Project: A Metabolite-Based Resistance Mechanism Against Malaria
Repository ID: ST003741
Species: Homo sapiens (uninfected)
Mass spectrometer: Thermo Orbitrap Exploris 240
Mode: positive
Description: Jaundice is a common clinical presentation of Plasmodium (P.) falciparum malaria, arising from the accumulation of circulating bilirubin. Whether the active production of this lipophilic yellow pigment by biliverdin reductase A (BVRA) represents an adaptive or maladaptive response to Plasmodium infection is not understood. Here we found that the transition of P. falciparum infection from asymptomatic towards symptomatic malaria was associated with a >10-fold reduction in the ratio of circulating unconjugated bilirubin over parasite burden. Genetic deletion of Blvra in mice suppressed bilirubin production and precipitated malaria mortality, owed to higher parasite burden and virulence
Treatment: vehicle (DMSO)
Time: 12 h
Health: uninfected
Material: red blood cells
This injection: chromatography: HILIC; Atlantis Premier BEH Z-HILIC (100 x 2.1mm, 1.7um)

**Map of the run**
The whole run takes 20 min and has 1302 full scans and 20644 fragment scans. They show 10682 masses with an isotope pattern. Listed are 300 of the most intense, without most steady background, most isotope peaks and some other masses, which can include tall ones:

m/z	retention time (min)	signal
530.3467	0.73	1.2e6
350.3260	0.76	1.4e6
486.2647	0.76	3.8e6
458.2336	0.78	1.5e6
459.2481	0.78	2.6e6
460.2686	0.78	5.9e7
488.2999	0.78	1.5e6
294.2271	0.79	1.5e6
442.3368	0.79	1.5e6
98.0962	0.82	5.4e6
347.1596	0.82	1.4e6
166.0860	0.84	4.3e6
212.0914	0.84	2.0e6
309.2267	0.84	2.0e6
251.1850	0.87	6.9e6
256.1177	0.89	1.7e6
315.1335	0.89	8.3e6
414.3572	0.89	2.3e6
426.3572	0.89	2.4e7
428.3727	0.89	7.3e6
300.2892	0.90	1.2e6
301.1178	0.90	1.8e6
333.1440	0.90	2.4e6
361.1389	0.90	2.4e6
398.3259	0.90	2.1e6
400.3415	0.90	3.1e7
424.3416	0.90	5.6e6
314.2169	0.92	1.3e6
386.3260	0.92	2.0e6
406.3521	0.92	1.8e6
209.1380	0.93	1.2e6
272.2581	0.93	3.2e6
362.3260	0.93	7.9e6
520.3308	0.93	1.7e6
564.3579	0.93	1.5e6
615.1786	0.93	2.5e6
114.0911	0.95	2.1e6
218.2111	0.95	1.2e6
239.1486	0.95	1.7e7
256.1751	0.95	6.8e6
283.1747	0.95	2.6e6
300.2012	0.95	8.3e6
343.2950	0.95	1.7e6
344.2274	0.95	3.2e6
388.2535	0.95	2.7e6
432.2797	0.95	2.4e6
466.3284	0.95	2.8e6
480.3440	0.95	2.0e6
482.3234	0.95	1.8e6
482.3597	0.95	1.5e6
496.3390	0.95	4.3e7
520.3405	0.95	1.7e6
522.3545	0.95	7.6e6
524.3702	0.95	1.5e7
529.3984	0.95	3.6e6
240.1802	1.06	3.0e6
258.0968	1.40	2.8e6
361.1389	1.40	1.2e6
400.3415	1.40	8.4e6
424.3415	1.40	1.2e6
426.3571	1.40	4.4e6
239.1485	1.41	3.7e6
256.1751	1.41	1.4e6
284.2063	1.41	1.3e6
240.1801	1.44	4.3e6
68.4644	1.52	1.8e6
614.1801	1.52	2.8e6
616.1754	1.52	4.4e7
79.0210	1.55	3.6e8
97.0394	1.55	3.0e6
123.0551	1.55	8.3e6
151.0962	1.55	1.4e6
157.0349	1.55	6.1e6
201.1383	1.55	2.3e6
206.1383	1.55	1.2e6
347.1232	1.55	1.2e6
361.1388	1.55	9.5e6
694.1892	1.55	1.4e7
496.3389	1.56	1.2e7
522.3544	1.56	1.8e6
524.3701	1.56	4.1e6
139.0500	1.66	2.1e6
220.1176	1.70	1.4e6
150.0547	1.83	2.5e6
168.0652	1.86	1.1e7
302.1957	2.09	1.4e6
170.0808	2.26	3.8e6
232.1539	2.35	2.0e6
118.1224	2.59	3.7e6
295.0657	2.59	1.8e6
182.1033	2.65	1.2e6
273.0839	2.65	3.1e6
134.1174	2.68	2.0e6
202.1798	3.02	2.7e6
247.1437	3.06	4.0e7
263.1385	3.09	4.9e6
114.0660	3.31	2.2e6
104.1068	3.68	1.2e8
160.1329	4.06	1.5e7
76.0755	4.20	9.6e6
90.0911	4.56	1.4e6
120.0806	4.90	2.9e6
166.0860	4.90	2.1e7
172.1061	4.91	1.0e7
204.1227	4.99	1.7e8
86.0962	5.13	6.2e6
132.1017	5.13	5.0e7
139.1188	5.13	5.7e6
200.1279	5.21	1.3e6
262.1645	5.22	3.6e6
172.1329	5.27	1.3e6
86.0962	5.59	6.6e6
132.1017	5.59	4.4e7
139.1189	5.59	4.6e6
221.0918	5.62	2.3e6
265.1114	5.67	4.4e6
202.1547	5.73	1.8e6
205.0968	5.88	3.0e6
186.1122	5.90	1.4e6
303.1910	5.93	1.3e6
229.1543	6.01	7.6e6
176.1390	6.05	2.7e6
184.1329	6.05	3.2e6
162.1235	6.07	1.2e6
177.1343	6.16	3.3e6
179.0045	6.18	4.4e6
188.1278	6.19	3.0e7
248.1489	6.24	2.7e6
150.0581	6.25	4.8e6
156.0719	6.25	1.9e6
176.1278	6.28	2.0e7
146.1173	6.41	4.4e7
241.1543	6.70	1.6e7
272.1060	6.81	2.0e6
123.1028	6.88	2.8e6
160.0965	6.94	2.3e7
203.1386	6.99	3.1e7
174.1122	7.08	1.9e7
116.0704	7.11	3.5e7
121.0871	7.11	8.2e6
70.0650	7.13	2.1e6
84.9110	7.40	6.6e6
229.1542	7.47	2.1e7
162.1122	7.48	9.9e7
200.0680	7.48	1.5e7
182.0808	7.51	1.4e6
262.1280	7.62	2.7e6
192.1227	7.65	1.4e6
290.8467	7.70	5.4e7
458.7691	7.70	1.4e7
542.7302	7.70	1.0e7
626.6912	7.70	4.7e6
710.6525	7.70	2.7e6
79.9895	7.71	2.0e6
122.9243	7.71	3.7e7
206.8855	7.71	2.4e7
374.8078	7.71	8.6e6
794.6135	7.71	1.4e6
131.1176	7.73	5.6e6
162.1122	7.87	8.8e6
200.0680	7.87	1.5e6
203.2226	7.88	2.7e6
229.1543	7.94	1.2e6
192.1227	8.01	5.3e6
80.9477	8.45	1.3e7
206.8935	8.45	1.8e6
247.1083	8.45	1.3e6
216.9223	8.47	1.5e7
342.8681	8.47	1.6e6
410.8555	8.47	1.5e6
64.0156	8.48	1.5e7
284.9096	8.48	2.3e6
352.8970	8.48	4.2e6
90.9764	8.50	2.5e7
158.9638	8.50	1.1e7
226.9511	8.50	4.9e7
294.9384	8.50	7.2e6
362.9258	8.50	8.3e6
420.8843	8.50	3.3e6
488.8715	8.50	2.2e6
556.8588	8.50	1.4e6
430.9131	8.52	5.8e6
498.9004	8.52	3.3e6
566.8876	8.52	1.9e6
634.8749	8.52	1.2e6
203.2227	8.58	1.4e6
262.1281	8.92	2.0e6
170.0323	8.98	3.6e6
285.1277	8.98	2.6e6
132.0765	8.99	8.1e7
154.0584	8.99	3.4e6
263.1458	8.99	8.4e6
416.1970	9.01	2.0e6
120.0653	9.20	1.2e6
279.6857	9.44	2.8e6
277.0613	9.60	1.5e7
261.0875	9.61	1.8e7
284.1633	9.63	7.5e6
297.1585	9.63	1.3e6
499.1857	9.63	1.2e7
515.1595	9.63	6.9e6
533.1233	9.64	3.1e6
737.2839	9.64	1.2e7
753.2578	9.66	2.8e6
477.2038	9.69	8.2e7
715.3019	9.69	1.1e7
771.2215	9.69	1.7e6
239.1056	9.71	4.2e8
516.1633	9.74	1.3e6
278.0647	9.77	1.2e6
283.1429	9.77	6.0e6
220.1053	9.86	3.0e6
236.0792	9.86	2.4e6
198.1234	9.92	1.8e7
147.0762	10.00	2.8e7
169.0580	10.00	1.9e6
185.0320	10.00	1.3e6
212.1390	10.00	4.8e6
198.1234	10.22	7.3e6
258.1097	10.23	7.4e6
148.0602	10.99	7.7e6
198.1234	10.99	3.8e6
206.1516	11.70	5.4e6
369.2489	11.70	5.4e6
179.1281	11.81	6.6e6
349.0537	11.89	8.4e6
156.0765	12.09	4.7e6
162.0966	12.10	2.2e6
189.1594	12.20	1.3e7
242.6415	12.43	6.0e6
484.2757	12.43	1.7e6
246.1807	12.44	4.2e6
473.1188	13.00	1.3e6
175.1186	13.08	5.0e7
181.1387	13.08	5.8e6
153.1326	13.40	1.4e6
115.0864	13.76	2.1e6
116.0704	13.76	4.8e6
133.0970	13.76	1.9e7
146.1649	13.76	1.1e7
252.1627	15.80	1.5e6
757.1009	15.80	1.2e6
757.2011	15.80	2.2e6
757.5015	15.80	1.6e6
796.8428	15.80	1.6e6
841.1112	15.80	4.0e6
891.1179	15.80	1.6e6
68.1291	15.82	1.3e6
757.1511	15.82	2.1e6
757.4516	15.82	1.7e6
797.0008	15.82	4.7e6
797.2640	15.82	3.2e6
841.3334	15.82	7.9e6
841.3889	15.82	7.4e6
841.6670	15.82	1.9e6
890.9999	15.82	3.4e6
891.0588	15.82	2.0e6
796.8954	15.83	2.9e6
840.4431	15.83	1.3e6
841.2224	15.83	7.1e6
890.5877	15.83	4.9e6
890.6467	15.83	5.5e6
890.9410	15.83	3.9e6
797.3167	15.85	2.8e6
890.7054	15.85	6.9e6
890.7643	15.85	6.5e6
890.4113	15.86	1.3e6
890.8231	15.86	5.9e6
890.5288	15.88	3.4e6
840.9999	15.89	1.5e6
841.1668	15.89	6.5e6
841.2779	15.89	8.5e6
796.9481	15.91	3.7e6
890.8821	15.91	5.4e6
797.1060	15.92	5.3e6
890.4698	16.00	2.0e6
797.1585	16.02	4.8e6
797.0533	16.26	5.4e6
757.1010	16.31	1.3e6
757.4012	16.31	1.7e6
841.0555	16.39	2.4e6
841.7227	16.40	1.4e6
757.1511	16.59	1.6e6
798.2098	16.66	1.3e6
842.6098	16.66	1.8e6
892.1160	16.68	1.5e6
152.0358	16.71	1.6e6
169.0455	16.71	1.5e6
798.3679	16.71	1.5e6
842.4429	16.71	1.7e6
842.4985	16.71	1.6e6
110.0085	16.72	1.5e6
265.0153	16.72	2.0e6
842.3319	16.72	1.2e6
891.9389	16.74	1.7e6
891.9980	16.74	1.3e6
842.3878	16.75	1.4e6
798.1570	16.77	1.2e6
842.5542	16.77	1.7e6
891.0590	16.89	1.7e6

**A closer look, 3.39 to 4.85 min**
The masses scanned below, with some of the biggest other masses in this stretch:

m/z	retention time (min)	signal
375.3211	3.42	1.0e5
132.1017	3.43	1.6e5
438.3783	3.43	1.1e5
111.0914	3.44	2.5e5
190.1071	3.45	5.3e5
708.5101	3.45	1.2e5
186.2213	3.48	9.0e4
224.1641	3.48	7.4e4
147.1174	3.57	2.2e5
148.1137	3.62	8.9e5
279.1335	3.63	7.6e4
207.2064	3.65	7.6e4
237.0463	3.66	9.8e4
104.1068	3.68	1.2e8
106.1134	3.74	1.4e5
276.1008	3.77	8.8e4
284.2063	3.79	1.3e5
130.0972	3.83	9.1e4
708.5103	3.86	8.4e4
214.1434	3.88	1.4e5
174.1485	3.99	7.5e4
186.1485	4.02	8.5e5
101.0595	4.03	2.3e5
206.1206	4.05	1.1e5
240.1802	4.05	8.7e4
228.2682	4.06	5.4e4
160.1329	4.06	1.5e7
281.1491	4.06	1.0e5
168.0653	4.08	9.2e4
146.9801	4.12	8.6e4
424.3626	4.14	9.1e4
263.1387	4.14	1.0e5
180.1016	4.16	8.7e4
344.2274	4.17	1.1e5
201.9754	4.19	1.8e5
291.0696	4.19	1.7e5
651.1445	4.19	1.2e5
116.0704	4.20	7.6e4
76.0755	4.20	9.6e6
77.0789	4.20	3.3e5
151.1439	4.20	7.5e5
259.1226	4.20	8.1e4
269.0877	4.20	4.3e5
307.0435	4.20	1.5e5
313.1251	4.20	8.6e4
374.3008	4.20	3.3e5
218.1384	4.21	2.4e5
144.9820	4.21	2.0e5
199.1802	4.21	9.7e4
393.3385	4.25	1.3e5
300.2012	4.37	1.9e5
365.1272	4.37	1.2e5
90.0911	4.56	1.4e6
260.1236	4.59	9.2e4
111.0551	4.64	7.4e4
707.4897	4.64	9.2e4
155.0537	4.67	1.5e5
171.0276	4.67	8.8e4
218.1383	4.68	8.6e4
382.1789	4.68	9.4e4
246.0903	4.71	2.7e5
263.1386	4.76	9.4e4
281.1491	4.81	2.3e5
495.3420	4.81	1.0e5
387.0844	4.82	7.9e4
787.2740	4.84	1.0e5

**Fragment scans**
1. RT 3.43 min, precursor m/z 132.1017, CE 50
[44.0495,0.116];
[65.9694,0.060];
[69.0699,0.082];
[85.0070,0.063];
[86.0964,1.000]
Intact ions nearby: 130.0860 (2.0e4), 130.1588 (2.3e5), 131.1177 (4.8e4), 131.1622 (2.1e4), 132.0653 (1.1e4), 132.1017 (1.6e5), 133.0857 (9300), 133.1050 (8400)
Losses from the precursor: CH2O2 to 86.0964. Fragment formulas: 86.0964 C5H12N+, 69.0699 C5H9+, 44.0495 C2H6N+. Ion C6H14NO2+, likely [M+H]+ of C6H13NO2; structure open. Likely class: Carboxylic acids and derivatives.
Ranked candidates for C6H13NO2 [M+H]+: Leucine, CC(C)CC(N)C(=O)O (28%); none of these (72%)

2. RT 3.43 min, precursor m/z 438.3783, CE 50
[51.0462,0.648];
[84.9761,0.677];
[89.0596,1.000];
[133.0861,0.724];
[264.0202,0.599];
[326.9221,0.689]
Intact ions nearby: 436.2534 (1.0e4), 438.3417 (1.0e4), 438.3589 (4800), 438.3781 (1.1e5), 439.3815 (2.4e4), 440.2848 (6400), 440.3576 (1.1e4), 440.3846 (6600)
Tentative composition C23H52NO6+. This scan alone may not settle the call. Much of the strong signal is not assigned to this ion.

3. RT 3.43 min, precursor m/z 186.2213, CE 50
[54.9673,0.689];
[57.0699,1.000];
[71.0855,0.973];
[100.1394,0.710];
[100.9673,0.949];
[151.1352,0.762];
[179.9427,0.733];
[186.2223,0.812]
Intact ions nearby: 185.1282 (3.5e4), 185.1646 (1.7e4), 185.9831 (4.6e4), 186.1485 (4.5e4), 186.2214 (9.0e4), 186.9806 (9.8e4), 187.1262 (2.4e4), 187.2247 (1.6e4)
Ion formula C12H28N+; adduct and structure open. Much of the strong signal is not assigned to this ion. The spectrum may be mixed.

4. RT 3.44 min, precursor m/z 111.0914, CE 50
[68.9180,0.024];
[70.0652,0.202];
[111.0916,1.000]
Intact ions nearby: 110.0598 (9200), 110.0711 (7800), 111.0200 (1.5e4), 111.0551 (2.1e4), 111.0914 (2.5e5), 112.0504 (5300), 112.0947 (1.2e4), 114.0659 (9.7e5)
Ion formula C6H11N2+; adduct and structure open. This scan alone may not settle the call.

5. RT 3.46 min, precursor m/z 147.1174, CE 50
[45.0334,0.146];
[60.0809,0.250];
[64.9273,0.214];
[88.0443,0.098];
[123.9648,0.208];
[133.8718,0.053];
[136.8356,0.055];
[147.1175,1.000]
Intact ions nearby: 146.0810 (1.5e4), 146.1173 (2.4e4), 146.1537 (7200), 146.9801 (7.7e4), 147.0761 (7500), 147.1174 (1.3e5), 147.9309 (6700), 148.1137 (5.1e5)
Losses from the precursor: C3H9N to 88.0443.

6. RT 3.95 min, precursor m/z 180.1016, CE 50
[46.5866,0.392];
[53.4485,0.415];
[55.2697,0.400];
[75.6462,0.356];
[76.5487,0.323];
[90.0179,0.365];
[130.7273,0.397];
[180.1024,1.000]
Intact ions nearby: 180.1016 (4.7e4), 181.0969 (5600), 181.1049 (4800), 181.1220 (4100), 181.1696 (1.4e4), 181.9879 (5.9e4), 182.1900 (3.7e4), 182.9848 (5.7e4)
Ion formula C10H14NO2+; adduct and structure open. This scan alone may not settle the call. Much of the strong signal is not assigned to this ion.

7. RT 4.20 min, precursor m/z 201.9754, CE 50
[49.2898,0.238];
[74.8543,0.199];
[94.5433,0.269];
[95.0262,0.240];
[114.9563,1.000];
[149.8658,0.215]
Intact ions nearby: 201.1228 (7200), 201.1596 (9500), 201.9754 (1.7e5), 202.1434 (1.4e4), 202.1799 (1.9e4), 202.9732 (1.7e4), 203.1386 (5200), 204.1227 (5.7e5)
Likely inorganic or metal-containing ion. This scan alone may not settle the call.

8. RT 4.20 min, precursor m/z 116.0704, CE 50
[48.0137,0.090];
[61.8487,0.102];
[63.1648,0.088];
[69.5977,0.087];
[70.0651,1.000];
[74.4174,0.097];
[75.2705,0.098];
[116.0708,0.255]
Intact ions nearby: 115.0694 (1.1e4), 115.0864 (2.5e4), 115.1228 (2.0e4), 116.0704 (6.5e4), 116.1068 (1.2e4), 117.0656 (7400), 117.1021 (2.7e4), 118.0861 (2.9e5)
Losses from the precursor: CH2O2 to 70.0651. Ion C5H10NO2+, likely [M+H]+ of C5H9NO2; structure open. This scan alone may not settle the call.
Ranked candidates for C5H9NO2 [M+H]+: Proline, O=C(O)C1CCCN1 (32%); none of these (68%)

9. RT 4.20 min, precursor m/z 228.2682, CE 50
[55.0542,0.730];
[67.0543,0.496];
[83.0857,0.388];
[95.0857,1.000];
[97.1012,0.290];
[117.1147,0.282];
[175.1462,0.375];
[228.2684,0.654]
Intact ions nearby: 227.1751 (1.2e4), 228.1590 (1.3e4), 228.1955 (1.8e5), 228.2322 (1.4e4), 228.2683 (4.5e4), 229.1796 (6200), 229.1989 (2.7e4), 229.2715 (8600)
Fragment formulas: 97.1012 C7H13+, 83.0857 C6H11+, 55.0542 C4H7+. Tentative composition C15H34N+. The spectrum may be mixed.

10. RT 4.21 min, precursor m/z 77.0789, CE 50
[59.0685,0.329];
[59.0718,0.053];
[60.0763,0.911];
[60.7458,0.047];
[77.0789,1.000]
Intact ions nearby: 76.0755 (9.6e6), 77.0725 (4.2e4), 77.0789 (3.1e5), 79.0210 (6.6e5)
Losses from the precursor: H2O to 59.0685. Ion formula C3H10NO+; adduct and structure open. The selected precursor is its M+1 isotope peak.

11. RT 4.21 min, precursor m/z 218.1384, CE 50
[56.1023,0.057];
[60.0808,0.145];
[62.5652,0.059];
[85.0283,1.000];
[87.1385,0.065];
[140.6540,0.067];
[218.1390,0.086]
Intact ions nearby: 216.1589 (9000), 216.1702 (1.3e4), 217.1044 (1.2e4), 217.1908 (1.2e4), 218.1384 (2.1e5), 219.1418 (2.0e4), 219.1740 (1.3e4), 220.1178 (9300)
Assigned product ions: 85.0283 C4H5O2+, 60.0808 C3H10N+. Ion formula C10H20NO4+; adduct and structure open.

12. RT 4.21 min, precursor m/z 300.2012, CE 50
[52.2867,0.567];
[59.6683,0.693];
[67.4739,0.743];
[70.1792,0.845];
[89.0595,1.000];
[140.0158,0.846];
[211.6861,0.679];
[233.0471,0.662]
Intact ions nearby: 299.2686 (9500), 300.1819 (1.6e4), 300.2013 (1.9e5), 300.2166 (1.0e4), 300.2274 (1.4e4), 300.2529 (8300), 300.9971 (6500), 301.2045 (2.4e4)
Tentative composition C12H30NO7+. This scan alone may not settle the call. Much of the strong signal is not assigned to this ion.

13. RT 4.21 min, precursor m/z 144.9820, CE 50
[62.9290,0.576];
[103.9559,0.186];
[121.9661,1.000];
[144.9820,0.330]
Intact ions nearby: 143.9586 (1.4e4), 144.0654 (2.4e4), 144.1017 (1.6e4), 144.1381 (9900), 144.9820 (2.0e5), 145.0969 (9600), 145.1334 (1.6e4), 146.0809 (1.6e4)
Likely inorganic or metal-containing ion. This scan alone may not settle the call.

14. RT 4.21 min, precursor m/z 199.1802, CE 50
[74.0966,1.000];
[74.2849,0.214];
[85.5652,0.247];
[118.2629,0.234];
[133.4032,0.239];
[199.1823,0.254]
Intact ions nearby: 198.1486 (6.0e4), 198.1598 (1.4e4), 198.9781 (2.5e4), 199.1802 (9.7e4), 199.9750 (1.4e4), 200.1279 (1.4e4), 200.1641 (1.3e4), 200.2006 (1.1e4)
Ion C11H23N2O+, likely [M+H]+ of C11H22N2O; structure open. Likely class: Organic carbonic acids and derivatives. This scan alone may not settle the call.
Ranked candidates for C11H22N2O [M+H]+: 3-cyclohexyl-1,1-diethylurea, CCN(CC)C(=O)NC1CCCCC1 (18%); none of these (82%)

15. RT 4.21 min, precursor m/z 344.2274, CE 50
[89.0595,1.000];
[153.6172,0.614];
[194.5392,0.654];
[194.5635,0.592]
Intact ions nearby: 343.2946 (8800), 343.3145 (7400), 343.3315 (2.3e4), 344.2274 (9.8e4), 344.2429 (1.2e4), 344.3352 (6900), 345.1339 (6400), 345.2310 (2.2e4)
Tentative composition C14H34NO8+. This scan alone may not settle the call. Much of the strong signal is not assigned to this ion.

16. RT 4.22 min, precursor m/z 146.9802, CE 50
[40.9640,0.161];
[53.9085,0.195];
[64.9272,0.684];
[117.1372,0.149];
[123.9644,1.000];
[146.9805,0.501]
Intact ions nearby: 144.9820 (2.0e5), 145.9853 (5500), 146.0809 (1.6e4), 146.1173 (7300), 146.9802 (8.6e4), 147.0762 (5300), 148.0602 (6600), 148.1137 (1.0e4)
Likely inorganic or metal-containing ion.

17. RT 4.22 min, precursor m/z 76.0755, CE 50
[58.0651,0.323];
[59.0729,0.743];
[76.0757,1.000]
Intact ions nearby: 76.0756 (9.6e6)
Losses from the precursor: H2O to 58.0651. Ion formula C3H10NO+; adduct and structure open. Likely class: Organonitrogen compounds. May be an in-source fragment.

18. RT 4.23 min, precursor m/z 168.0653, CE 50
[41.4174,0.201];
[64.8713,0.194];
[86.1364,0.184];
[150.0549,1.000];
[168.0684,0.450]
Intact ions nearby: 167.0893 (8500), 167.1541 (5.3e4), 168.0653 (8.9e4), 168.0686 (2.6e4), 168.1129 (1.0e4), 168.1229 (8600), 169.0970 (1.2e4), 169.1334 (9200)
Losses from the precursor: H2O to 150.0549. Ion C8H10NO3+, likely [M+H]+ of C8H9NO3; structure open. This scan alone may not settle the call.
Ranked candidates for C8H9NO3 [M+H]+: Pyridoxal, Cc1ncc(CO)c(C=O)c1O (10%); none of these (90%)

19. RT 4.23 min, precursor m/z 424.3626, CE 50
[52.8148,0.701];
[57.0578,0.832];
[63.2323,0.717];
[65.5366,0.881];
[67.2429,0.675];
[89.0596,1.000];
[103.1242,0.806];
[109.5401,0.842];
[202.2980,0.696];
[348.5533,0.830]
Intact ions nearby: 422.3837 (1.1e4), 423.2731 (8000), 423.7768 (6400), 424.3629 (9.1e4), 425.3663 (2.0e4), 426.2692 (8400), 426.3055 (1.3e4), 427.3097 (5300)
Tentative composition C22H50NO6+. This scan alone may not settle the call. Much of the strong signal is not assigned to this ion.

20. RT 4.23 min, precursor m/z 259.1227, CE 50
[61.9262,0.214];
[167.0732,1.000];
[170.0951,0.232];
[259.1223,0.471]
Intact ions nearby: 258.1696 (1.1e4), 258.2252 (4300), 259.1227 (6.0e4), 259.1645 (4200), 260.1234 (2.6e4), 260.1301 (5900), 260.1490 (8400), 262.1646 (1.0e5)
Tentative composition C18H15N2+. This scan alone may not settle the call.

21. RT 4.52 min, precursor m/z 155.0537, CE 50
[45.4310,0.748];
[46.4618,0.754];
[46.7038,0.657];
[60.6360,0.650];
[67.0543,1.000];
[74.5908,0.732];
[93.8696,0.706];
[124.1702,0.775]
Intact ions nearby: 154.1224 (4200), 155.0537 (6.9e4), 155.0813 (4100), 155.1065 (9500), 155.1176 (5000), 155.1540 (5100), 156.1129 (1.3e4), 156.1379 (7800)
Tentative composition C3H8N4NaO2+. This ion alone may not settle the call. Much of the strong signal is not assigned to this ion.

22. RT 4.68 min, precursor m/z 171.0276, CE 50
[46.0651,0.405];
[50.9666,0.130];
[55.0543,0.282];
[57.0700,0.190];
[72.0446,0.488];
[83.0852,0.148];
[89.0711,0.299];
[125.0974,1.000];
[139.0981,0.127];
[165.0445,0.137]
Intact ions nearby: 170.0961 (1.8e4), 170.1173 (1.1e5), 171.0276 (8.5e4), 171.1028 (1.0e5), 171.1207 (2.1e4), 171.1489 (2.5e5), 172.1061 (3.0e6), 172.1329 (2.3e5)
Tentative composition C3H8KN4O2+. This ion alone may not settle the call. Much of the strong signal is not assigned to this ion. The spectrum may be mixed.

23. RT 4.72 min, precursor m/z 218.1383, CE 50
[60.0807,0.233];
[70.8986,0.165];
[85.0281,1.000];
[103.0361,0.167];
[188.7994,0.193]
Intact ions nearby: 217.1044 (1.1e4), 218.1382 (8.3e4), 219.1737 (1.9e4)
Ion formula C10H20NO4+; adduct and structure open.

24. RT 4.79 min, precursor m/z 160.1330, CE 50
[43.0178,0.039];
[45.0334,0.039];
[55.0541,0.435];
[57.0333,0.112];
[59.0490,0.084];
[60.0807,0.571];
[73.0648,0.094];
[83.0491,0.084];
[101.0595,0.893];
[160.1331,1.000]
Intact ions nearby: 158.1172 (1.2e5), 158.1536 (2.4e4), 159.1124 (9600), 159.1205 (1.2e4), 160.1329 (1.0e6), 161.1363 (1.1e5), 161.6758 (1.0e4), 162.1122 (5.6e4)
Ion formula C8H18NO2+; adduct and structure open.

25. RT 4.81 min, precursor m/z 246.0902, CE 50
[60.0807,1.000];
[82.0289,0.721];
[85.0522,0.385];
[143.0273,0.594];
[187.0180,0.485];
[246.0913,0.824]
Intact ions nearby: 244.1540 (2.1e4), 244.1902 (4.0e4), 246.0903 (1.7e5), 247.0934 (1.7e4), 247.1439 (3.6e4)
Assigned product ions: 82.0289 C4H4NO+, 60.0807 C3H10N+. Ion formula C9H16N3O3S+; adduct and structure open.
Ranked candidates for C9H15N3O3S [M+H]+: C[N+](C)(C)C(C(=O)[O-])C(O)c1c[nH]c(=S)[nH]1 (12%); none of these (88%)

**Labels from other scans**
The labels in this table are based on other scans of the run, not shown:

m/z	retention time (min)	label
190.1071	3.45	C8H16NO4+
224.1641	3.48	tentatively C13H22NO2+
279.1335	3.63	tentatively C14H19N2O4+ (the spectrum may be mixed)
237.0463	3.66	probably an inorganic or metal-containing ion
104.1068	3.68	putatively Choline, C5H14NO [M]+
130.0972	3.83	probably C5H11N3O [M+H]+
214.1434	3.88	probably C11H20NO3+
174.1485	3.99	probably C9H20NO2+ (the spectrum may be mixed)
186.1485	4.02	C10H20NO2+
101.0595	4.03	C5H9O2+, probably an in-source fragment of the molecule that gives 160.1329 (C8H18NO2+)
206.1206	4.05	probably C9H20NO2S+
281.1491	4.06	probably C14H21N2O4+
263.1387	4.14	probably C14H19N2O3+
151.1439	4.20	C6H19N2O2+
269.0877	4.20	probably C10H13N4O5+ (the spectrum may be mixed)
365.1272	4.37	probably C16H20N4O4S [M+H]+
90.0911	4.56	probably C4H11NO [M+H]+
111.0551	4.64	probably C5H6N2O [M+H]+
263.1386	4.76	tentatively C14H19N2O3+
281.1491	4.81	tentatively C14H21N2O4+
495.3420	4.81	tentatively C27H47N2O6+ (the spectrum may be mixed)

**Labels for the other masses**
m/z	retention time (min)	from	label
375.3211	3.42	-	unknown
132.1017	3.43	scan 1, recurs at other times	probably C6H13NO2 [M+H]+ (perhaps background, or a peak's tail)
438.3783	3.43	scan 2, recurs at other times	tentatively C23H52NO6+ (the spectrum may be mixed) (perhaps background, or a peak's tail)
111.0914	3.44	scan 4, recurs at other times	probably C6H11N2+ (perhaps background, or a peak's tail)
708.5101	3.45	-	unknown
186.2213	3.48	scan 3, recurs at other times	probably C12H28N+ (the spectrum may be mixed) (perhaps background, or a peak's tail)
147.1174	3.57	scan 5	unknown
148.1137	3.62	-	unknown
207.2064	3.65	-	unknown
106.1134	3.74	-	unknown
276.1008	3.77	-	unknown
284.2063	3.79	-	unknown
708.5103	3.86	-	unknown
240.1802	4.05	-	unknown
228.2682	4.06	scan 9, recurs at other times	tentatively C15H34N+ (the spectrum may be mixed) (perhaps background, or a peak's tail)
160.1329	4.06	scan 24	C8H18NO2+
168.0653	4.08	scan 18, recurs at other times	probably C8H9NO3 [M+H]+ (perhaps background, or a peak's tail)
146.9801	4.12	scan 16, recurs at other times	probably an inorganic or metal-containing ion (perhaps background, or a peak's tail)
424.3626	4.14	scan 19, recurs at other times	tentatively C22H50NO6+ (the spectrum may be mixed) (perhaps background, or a peak's tail)
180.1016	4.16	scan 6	probably C10H14NO2+ (the spectrum may be mixed)
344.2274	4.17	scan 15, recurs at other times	tentatively C14H34NO8+ (the spectrum may be mixed) (perhaps background, or a peak's tail)
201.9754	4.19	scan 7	probably an inorganic or metal-containing ion
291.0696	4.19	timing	probably [M+Na]+ of the molecule that gives 269.0877 (C10H12N4O5)
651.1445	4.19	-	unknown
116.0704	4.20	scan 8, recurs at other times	probably C5H9NO2 [M+H]+ (perhaps background, or a peak's tail)
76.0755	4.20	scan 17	C3H10NO+
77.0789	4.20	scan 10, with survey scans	probably an isotope peak of 76.0755
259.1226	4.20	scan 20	tentatively C18H15N2+
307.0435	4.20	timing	probably [M+K]+ of the molecule that gives 269.0877 (C10H12N4O5)
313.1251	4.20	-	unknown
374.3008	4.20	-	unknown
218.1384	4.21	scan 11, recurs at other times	C10H20NO4+ (perhaps background, or a peak's tail)
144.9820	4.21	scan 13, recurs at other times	probably an inorganic or metal-containing ion (perhaps background, or a peak's tail)
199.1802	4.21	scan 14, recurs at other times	probably C11H22N2O [M+H]+ (perhaps background, or a peak's tail)
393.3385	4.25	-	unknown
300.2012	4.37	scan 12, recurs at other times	tentatively C12H30NO7+ (the spectrum may be mixed) (perhaps background, or a peak's tail)
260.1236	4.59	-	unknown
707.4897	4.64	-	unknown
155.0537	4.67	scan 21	tentatively C3H8N4NaO2+ (the spectrum may be mixed)
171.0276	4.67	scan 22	tentatively C3H8KN4O2+ (the spectrum may be mixed)
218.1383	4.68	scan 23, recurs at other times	C10H20NO4+ (perhaps background, or a peak's tail)
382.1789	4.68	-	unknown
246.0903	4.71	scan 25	C9H16N3O3S+
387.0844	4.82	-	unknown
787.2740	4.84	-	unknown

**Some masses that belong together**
- At 4.20 min, 3 masses probably come from one molecule, C10H12N4O5: 269.0877 [M+H]+, 291.0696 [M+Na]+ and 307.0435 [M+K]+.